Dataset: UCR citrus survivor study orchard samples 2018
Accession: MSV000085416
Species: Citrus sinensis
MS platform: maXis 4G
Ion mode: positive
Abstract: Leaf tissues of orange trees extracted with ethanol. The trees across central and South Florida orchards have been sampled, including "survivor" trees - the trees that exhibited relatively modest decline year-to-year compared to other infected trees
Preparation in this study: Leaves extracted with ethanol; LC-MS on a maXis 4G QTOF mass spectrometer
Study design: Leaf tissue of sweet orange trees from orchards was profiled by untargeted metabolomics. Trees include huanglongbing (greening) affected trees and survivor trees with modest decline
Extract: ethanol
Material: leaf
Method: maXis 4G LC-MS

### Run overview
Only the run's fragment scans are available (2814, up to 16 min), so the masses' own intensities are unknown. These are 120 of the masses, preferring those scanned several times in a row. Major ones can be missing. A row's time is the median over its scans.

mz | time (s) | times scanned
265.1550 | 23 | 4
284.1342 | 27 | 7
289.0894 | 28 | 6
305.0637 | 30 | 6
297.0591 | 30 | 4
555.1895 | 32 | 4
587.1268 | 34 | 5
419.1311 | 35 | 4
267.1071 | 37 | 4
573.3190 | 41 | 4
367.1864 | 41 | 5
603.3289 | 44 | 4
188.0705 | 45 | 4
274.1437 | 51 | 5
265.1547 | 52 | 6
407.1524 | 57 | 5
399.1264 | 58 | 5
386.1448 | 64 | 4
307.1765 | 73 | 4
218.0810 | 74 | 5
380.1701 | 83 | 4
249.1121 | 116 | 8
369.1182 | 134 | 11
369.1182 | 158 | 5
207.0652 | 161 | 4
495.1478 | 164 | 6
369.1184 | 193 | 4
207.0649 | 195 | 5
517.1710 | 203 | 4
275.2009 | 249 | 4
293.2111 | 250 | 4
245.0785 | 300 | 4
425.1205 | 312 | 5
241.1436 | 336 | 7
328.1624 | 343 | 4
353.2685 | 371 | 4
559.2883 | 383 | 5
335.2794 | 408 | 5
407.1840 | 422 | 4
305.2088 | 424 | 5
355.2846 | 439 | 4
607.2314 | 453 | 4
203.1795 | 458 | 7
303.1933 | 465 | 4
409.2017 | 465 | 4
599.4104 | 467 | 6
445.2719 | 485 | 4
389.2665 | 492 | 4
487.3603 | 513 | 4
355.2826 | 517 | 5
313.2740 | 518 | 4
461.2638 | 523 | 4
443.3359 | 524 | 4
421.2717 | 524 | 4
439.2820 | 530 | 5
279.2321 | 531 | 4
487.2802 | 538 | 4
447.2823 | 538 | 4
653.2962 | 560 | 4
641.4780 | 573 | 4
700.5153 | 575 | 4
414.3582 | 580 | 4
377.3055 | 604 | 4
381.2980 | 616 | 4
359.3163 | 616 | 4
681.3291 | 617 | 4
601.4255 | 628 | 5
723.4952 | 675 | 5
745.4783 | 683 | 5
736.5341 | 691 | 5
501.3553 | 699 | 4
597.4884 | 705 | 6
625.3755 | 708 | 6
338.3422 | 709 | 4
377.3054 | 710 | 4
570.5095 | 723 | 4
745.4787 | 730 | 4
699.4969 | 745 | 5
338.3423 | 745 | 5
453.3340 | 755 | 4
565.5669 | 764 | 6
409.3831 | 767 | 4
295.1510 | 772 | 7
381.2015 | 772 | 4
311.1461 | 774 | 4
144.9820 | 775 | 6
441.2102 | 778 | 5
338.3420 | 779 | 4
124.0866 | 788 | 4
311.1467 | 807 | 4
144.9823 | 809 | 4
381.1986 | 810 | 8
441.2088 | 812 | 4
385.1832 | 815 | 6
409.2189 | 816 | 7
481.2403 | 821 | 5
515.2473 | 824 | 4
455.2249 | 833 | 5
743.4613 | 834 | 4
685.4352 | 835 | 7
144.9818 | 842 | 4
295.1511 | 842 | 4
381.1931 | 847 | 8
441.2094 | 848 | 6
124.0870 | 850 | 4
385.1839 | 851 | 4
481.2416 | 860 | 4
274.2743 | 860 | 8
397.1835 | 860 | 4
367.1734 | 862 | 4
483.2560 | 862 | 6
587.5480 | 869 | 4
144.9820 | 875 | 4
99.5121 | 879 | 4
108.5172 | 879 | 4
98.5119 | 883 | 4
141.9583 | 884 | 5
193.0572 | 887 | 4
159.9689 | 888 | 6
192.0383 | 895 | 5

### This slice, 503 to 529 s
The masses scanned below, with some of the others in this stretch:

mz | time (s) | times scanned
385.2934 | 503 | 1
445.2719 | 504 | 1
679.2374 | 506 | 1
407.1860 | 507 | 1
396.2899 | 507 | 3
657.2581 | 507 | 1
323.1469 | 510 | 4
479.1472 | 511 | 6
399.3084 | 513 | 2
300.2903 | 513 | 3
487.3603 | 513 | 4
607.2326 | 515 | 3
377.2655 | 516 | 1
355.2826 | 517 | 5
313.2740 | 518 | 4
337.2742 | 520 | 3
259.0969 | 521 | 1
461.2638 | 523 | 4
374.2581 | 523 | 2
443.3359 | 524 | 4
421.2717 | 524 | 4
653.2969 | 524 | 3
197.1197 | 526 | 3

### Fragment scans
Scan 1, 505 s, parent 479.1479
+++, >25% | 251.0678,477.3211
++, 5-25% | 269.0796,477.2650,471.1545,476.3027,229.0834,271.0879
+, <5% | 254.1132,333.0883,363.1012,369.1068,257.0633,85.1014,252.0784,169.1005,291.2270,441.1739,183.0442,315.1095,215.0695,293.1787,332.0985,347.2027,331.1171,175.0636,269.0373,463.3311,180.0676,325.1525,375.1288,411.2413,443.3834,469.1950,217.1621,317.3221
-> Best ion formula, uncertain: C28H24NaO6+. A better scan would help confirm this. (p = 0.74).
Peak formulas, by exact mass: m/z 85.1014 C6H13+ | m/z 229.0834 C12H14NaO3+ | m/z 251.0678 C14H12NaO3+ | m/z 269.0796 C16H13O4+ | m/z 333.0883 C22H14NaO2+ | m/z 363.1012 C25H15O3+

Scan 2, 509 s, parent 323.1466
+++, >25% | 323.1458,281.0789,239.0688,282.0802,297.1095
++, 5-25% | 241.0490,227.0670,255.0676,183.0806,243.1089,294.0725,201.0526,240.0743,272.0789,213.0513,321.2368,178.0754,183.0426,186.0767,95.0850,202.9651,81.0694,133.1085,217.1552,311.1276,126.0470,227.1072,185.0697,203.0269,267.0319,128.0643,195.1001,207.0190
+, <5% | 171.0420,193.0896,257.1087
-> Low-mass fragments fit 95.0850 C7H11+, 81.0694 C6H9+. Formula: undetermined. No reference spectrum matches.

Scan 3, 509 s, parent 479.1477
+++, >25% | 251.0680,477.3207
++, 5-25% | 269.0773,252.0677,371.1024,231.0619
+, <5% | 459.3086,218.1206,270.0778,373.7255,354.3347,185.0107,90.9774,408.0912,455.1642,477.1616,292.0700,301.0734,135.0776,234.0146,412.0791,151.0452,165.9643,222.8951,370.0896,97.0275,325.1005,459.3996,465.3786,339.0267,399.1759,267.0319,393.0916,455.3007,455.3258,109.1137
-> Best ion formula, uncertain: C28H24NaO6+. A better scan would help confirm this. (p = 0.78).
Peak formulas, by exact mass: m/z 231.0619 C11H12NaO4+ | m/z 251.0680 C14H12NaO3+ | m/z 269.0773 C14H14NaO4+ | m/z 371.1024 C25H16NaO2+

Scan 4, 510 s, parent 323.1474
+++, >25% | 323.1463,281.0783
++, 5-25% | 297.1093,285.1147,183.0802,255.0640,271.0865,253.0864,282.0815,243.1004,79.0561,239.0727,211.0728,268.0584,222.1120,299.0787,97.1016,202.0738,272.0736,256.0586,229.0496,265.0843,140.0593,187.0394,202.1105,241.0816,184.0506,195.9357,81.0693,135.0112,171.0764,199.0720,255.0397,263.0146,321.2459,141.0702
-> Low-mass fragments fit 171.0764 C7H11N2O3+, 141.0702 C11H9+, 97.1016 C7H13+, 81.0693 C6H9+. Formula: undetermined. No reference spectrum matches.

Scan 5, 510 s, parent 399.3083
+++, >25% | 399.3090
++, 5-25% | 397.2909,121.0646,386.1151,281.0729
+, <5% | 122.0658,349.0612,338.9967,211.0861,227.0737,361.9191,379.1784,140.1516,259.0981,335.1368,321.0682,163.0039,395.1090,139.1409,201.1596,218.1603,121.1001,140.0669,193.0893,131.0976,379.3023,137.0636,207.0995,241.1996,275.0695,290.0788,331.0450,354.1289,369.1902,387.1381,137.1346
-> Precursor loses HF to 379.3023. Low-mass fragments fit 121.0646 C8H9O+. Formula: undetermined. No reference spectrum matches.

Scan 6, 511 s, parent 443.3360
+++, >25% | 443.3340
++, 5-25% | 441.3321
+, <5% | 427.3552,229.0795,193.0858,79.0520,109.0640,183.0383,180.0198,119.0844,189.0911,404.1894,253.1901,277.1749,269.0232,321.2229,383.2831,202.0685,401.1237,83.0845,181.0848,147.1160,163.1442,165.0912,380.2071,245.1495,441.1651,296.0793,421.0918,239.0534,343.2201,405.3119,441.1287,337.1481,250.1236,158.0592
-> Low-mass fragments fit 165.0912 C10H13O2+, 163.1442 C7H19N2O2+, 147.1160 C11H15+. Formula: undetermined. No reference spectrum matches.

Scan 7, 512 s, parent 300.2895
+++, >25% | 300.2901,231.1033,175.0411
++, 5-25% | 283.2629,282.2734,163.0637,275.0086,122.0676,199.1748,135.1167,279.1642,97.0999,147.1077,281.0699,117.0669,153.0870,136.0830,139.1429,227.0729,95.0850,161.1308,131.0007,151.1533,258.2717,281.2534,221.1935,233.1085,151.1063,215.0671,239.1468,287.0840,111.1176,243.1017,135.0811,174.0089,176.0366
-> Ion formula C18H38NO2+; adduct and structure open.

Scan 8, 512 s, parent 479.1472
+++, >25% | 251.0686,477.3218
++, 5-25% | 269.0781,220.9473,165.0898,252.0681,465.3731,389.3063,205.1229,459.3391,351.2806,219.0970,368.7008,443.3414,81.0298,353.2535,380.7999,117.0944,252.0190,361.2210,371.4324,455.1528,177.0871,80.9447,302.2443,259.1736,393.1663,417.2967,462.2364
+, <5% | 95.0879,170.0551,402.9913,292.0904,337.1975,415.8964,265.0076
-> Best ion formula, uncertain: C28H24NaO6+. A better scan would help confirm this.

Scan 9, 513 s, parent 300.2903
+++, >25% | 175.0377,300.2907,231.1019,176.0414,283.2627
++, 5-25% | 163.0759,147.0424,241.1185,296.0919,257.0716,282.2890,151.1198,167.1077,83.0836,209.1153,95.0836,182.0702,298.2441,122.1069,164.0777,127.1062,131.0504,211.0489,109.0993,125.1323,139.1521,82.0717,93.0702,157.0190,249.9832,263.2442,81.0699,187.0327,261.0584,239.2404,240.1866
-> Best ion formula, uncertain: C18H38NO2+. Much of the strong signal is not assigned to this ion.

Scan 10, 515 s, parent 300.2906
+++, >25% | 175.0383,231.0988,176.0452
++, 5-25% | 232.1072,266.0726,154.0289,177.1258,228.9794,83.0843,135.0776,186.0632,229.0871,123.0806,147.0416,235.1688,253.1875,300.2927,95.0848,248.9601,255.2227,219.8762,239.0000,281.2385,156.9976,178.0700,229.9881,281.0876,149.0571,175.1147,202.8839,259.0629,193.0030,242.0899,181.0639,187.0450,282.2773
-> Ion formula C18H38NO2+; adduct and structure open. A better scan would help confirm this. Much of the strong signal is not assigned to this ion.

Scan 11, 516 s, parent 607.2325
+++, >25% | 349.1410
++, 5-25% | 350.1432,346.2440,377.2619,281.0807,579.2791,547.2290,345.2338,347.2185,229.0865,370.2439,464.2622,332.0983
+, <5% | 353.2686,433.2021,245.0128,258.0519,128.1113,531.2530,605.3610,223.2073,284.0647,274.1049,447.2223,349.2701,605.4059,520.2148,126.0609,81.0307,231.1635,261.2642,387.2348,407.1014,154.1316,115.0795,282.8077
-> Formula candidates: C29H39N2O10S+ 0.13. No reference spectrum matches.

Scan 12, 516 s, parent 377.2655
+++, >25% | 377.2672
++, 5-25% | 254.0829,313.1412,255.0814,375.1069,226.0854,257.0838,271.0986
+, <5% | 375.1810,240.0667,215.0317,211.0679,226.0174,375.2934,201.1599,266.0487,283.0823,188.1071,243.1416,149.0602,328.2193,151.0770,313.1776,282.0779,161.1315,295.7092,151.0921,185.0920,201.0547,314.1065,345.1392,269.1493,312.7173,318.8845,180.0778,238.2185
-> Ion formula C21H38NaO4+; adduct and structure open. Another ion of the same compound would help confirm this.

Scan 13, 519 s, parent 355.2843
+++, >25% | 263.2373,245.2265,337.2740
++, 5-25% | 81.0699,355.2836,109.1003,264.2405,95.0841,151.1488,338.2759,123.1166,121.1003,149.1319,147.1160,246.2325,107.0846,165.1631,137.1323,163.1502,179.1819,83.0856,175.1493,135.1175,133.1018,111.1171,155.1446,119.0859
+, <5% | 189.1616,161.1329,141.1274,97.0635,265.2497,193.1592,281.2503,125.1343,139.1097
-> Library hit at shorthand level: MG 18:2 | C21H38O4 | [M+H]+. Double-bond position and branching are not determined.
Peak formulas, by exact mass: m/z 81.0699 C6H9+ | m/z 83.0856 C6H11+ | m/z 107.0846 C8H11+ | m/z 109.1003 C8H13+ | m/z 111.1171 C8H15+ | m/z 119.0859 C9H11+ | m/z 121.1003 C9H13+ | m/z 123.1166 C9H15+ | m/z 133.1018 C10H13+ | m/z 135.1175 C10H15+ | m/z 137.1323 C10H17+ | m/z 141.1274 C9H17O+ | m/z 147.1160 C11H15+ | m/z 149.1319 C11H17+ | m/z 151.1488 C11H19+ | m/z 161.1329 C12H17+ | m/z 165.1631 C12H21+ | m/z 245.2265 C18H29+ | m/z 263.2373 C18H31O+ (C3H8O3 lost) | m/z 337.2740 C21H37O3+ (H2O lost) | m/z 355.2836 precursor

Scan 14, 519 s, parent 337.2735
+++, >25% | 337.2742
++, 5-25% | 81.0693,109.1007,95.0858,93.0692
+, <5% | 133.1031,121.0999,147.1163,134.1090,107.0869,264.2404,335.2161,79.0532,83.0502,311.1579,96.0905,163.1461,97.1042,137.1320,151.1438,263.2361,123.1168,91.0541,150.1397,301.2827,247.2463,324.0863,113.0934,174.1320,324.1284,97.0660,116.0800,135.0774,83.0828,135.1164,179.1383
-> Ion formula C21H37O3+; adduct and structure open. (p = 0.99).
Peak formulas, by exact mass: m/z 79.0532 C6H7+ | m/z 81.0693 C6H9+ | m/z 91.0541 C7H7+ | m/z 93.0692 C7H9+ | m/z 95.0858 C7H11+ | m/z 109.1007 C8H13+ | m/z 123.1168 C9H15+ | m/z 134.1090 C10H14+• | m/z 135.1164 C10H15+ | m/z 137.1320 C10H17+ | m/z 147.1163 C11H15+ | m/z 263.2361 C18H31O+ (C3H6O2 lost) | m/z 337.2742 precursor

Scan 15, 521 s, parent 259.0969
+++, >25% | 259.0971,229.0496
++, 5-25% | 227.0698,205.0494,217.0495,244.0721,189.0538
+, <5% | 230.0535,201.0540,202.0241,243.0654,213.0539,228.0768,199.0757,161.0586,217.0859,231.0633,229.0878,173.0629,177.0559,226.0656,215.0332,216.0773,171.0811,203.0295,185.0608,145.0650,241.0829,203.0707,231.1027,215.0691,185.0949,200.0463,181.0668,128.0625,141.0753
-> Ion formula C15H15O4+; adduct and structure open. (p = 1.00). Class: Coumarins and derivatives.
Peak formulas, by exact mass: m/z 161.0586 C10H9O2+ (C5H6O2 lost) | m/z 189.0538 C11H9O3+ (C4H6O lost) | m/z 199.0757 C13H11O2+ (C2H4O2 lost) | m/z 201.0540 C12H9O3+ (C3H6O lost) | m/z 205.0494 C11H9O4+ (C4H6 lost) | m/z 213.0539 C13H9O3+ (C2H6O lost) | m/z 215.0332 C12H7O4+ (C3H8 lost) | m/z 217.0495 C12H9O4+ (C3H6 lost) | m/z 217.0859 C13H13O3+ (C2H2O lost) | m/z 227.0698 C14H11O3+ (CH4O lost) | m/z 229.0496 C13H9O4+ (C2H6 lost) | m/z 243.0654 C14H11O4+ (CH4 lost) | m/z 244.0721 C14H12O4+• | m/z 259.0971 precursor

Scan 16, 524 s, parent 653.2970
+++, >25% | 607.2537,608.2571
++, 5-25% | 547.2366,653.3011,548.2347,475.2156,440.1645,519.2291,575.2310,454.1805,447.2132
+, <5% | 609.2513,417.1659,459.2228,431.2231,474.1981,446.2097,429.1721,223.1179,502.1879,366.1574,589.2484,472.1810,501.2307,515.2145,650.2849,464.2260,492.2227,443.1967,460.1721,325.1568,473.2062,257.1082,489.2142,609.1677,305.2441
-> Ion C37H41N4O7+, likely [M+H]+ of C37H40N4O7; structure open. (p = 0.93).
Peak formulas, by exact mass: m/z 417.1659 C21H25N2O7+ | m/z 431.2231 C29H27N4+ | m/z 446.2097 C31H28NO2+ | m/z 447.2132 C23H31N2O7+ | m/z 459.2228 C23H31N4O6+ | m/z 475.2156 C35H27N2+ | m/z 547.2366 C35H33NO5+• | m/z 607.2537 C35H35N4O6+ (C2H6O lost) | m/z 653.3011 precursor

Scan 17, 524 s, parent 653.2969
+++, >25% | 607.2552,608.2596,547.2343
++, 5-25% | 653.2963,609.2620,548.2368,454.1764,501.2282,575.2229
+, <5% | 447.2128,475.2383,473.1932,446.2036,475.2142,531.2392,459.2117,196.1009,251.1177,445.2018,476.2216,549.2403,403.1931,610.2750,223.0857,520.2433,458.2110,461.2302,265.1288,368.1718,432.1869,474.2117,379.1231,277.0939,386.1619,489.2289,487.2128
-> Ion C37H41N4O7+, likely [M+H]+ of C37H40N4O7; structure open. (p = 0.95).
Peak formulas, by exact mass: m/z 447.2128 C23H31N2O7+ | m/z 454.1764 C27H24N3O4+ | m/z 475.2383 C32H31N2O2+ | m/z 547.2343 C33H31N4O4+ | m/z 607.2552 C35H35N4O6+ (C2H6O lost) | m/z 653.2963 precursor

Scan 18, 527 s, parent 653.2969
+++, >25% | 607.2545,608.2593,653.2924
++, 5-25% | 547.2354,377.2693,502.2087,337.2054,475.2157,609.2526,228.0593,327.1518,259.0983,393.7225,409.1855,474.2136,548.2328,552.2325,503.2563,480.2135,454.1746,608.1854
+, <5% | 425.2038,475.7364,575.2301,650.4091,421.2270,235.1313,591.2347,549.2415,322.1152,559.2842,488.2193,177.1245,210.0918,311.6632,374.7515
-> Ion formula C37H41N4O7+; adduct and structure open. (p = 0.94). Class: Tetrapyrroles and derivatives.
Peak formulas, by exact mass: m/z 210.0918 C14H12NO+ | m/z 259.0983 C16H11N4+ | m/z 409.1855 C22H25N4O4+ | m/z 421.2270 C29H29N2O+ | m/z 425.2038 C19H29N4O7+ | m/z 454.1746 C27H24N3O4+ | m/z 475.2157 C35H27N2+ | m/z 502.2087 C29H30N2O6+• | m/z 503.2563 C35H35O3+ | m/z 607.2545 C35H35N4O6+ (C2H6O lost) | m/z 653.2924 precursor

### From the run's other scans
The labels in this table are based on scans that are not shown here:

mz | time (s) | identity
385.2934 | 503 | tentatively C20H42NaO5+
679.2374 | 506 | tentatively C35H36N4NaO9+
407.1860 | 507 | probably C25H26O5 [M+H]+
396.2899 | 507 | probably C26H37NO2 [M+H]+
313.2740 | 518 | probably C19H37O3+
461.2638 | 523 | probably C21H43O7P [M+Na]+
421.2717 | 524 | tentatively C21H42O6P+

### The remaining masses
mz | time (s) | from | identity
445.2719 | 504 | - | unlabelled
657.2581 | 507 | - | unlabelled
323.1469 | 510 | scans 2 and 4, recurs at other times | unlabelled (perhaps background, or a peak's tail)
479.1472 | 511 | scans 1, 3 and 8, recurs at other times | tentatively C28H24NaO6+ (perhaps background, or a peak's tail)
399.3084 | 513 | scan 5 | unlabelled
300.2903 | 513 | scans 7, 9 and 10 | probably C18H38NO2+
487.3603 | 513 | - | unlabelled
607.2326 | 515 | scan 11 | unlabelled
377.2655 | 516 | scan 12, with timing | probably [M+Na]+ of the molecule that gives 355.2826 (putatively MG 18:2)
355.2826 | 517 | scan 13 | putatively MG 18:2, C21H38O4 [M+H]+
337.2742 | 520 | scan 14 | C21H37O3+
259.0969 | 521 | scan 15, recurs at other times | C15H15O4+ (perhaps background, or a peak's tail)
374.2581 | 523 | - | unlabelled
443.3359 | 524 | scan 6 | unlabelled
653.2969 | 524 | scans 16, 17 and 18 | probably C37H40N4O7 [M+H]+
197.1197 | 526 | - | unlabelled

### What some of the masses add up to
- At 517 s, 2 masses probably come from one molecule, putatively MG 18:2 (C21H38O4): 355.2826 [M+H]+ and 377.2655 [M+Na]+.